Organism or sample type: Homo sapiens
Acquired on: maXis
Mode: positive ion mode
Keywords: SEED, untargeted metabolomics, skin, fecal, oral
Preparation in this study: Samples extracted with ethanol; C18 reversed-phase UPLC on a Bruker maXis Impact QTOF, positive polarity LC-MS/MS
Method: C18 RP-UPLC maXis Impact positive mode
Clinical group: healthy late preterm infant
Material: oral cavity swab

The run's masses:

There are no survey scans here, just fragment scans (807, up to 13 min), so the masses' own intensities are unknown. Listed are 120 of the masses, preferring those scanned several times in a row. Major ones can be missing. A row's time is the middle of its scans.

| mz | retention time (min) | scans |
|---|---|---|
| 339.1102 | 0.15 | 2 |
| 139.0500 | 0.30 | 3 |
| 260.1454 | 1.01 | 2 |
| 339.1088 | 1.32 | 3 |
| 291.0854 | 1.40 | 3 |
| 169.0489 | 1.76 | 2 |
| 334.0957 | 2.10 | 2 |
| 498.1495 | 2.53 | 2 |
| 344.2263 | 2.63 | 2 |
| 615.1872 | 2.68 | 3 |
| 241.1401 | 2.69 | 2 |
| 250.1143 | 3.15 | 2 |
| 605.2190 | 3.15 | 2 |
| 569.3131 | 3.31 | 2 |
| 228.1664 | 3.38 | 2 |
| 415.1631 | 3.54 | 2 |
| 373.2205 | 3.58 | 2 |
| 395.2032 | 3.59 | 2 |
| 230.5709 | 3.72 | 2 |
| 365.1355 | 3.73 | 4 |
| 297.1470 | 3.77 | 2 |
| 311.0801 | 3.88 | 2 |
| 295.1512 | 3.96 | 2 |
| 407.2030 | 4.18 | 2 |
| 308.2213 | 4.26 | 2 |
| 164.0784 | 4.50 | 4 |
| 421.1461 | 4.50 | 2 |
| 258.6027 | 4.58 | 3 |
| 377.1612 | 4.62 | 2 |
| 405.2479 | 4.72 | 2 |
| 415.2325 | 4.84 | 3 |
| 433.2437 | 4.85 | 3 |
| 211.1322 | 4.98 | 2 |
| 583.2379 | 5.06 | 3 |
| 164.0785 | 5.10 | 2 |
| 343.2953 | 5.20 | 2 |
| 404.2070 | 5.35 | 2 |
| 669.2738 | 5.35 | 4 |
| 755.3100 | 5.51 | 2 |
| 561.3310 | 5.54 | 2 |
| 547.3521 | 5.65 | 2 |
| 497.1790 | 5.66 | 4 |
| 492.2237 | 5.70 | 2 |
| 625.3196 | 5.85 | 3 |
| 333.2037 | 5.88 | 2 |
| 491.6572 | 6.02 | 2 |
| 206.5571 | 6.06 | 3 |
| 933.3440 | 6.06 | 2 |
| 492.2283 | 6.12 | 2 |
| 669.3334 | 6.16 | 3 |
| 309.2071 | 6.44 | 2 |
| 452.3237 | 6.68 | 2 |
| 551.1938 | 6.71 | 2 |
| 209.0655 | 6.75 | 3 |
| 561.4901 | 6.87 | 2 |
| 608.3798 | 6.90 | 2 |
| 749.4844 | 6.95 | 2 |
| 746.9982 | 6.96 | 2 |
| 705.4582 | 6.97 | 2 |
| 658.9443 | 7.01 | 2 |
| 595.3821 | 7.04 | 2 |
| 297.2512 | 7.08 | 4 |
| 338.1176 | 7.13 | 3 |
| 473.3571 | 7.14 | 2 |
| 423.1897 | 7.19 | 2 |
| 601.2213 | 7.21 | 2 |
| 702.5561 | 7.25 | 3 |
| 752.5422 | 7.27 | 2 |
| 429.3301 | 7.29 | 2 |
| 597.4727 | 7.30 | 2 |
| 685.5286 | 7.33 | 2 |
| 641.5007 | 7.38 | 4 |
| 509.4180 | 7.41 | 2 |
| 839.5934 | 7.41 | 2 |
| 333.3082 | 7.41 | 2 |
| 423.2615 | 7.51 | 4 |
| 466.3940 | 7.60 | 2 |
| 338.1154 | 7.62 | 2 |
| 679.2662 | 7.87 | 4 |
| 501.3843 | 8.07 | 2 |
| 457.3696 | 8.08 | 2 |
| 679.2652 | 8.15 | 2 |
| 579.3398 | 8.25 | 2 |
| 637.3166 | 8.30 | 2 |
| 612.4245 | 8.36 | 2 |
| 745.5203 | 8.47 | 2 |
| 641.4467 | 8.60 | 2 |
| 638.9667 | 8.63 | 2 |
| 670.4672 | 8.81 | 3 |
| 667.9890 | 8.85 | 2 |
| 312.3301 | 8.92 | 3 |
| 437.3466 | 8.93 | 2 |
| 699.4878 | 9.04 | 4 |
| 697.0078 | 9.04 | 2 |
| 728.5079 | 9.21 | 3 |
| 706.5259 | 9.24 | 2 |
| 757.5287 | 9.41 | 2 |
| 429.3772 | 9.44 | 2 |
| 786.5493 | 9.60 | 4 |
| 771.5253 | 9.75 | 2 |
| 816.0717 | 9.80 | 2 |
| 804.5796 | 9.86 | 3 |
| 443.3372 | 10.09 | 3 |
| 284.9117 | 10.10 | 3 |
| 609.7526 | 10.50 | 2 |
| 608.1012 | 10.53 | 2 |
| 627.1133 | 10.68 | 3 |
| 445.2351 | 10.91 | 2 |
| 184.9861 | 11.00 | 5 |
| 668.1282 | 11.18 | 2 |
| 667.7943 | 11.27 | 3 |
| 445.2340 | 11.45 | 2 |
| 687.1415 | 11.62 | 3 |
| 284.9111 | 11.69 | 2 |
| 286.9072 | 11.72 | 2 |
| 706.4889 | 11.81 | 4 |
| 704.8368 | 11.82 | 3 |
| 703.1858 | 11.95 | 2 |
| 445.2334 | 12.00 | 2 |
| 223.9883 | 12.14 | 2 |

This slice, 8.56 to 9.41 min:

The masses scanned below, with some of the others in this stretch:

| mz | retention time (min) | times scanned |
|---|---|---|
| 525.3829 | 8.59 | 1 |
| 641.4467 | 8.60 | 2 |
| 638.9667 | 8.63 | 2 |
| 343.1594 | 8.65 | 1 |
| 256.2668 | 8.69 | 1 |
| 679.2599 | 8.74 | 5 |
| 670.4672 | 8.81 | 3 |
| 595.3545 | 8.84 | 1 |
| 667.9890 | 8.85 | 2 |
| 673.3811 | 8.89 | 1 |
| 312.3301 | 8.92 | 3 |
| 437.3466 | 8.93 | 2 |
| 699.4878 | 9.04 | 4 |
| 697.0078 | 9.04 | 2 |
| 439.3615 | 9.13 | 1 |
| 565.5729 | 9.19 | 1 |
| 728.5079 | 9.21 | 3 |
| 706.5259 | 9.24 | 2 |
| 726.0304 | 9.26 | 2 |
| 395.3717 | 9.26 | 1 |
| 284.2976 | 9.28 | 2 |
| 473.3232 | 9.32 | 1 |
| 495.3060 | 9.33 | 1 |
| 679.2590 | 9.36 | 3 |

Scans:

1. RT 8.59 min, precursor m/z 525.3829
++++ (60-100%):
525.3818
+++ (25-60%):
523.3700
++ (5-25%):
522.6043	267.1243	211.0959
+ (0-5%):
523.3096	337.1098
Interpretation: Best ion formula, uncertain: C28H54NaO7+. This scan alone may not settle the call.

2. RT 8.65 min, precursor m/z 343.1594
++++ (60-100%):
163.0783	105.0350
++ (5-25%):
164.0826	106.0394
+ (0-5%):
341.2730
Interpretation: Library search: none. Tentative formulas, best first: C18H23N4OS+ 0.25.

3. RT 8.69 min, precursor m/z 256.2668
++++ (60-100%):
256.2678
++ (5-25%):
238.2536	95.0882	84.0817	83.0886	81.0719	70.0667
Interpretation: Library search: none. Tentative formulas, best first: C16H34NO+ 0.63. Top candidate: [M+H]+ of C16H33NO. Assuming C16H34NO+: assigned product ions: 238.2536 C16H32N+, 84.0817 C5H10N+, 70.0667 C4H8N+. Precursor loses H2O to 238.2536.

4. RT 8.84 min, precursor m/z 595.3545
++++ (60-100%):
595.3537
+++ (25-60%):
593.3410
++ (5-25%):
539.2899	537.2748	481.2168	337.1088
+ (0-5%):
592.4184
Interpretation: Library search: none. Tentative formulas, best first: C36H52O5P+ 0.09. Precursor loses C4H8 to 539.2899.

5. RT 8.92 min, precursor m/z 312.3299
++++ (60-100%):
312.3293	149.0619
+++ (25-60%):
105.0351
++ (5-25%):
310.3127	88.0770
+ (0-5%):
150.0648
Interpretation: The ion is C20H42NO+. This scan alone may not settle the call. Some main peaks are unassigned, so the spectrum may be mixed.

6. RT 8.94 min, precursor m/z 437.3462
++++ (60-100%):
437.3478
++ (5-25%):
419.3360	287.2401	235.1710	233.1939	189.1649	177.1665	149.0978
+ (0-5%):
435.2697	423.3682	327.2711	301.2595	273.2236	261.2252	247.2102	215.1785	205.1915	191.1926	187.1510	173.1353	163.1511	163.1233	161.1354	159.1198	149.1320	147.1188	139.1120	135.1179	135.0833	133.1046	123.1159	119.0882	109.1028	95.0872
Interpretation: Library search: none. Formula: undetermined. Precursor loses H2O to 419.3360. Small ions: 135.1179 C10H15+, 109.1028 C8H13+, 95.0872 C7H11+.

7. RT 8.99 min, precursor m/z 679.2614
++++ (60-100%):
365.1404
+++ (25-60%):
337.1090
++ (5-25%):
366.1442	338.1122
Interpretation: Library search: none. Tentative formulas, best first: C33H43O15+ 0.36.

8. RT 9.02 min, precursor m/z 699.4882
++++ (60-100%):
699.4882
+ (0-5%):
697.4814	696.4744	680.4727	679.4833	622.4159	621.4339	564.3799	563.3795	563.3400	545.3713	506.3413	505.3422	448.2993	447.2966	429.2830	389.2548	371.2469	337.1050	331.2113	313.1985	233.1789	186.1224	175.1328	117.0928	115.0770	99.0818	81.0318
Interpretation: Best ion formula, uncertain: C39H72O8P+. This ion alone may not settle the call.

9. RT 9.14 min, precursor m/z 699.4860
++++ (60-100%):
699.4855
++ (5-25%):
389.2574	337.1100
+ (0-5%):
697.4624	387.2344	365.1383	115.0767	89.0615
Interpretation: Best ion formula, uncertain: C38H69NO8P+. The selected precursor is its M+1 isotope peak.

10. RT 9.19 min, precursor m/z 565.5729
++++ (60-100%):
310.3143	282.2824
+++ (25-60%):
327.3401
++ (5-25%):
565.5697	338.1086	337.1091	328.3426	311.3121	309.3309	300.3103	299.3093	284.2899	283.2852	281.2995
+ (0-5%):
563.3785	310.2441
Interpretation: Best ion formula, uncertain: C36H73N2O2+. This scan alone may not settle the call. Some main peaks are unassigned, so the spectrum may be mixed.

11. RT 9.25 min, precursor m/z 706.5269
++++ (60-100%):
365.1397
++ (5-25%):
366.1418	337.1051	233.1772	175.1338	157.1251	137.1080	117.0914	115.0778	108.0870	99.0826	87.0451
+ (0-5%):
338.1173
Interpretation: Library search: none. Formula: undetermined. Small ions: 137.1080 C8H13N2+, 87.0451 C4H7O2+.

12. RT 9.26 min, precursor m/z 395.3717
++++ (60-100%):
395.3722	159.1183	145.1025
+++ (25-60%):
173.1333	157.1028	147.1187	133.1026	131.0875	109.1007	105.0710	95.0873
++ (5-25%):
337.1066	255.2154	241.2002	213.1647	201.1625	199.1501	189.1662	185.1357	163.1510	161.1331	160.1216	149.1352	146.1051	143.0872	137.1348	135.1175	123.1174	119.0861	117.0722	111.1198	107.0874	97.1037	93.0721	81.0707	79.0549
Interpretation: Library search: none. Formula: undetermined. Small ions: 135.1175 C10H15+, 123.1174 C9H15+, 81.0707 C6H9+, 79.0549 C6H7+.

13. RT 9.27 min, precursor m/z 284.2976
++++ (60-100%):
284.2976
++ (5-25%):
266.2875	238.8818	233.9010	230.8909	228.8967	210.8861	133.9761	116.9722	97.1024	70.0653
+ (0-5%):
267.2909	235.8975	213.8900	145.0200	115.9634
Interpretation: Best ion formula, uncertain: C18H38NO+. This scan alone may not settle the call.

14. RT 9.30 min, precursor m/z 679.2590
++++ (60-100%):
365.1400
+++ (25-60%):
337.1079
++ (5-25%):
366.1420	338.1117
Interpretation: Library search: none. Tentative formulas, best first: C33H43O15+ 0.48; C31H44NaO15+ 0.10.

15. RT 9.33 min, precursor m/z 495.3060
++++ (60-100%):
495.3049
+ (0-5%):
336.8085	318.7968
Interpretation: The ion is C29H45NaO3P+. This ion alone may not settle the call.

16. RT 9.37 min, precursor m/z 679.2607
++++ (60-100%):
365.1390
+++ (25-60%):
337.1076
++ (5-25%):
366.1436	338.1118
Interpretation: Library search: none. Tentative formulas, best first: C33H43O15+ 0.45.

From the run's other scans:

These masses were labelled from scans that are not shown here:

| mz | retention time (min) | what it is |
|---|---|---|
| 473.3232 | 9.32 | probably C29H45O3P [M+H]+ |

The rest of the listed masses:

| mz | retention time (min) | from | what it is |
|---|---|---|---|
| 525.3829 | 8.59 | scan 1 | tentatively C28H54NaO7+ |
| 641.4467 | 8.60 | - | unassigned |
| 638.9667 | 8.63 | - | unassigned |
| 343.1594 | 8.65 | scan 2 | unassigned |
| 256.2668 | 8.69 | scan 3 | unassigned |
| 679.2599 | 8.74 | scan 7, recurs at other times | unassigned (perhaps background, or a peak's tail) |
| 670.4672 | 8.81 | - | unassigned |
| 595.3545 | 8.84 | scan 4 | unassigned |
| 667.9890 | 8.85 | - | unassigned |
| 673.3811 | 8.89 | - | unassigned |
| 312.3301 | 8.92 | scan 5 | probably C20H42NO+ (the spectrum may be mixed) |
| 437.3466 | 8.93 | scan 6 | unassigned |
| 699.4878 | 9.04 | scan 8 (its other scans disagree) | tentatively C39H72O8P+ |
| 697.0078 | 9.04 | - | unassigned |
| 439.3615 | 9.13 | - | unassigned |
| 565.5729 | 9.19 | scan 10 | tentatively C36H73N2O2+ (the spectrum may be mixed) |
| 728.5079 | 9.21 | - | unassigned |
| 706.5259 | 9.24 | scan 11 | unassigned |
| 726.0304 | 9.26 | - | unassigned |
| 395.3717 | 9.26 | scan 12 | unassigned |
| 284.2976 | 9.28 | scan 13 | tentatively C18H38NO+ |
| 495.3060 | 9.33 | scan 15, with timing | probably [M+Na]+ of the molecule that gives 473.3232 (C29H45O3P) |
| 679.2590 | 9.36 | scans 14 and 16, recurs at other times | unassigned (perhaps background, or a peak's tail) |

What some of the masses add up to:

- At 9.32 min, 2 masses probably come from one molecule, C29H45O3P: 473.3232 [M+H]+ and 495.3060 [M+Na]+.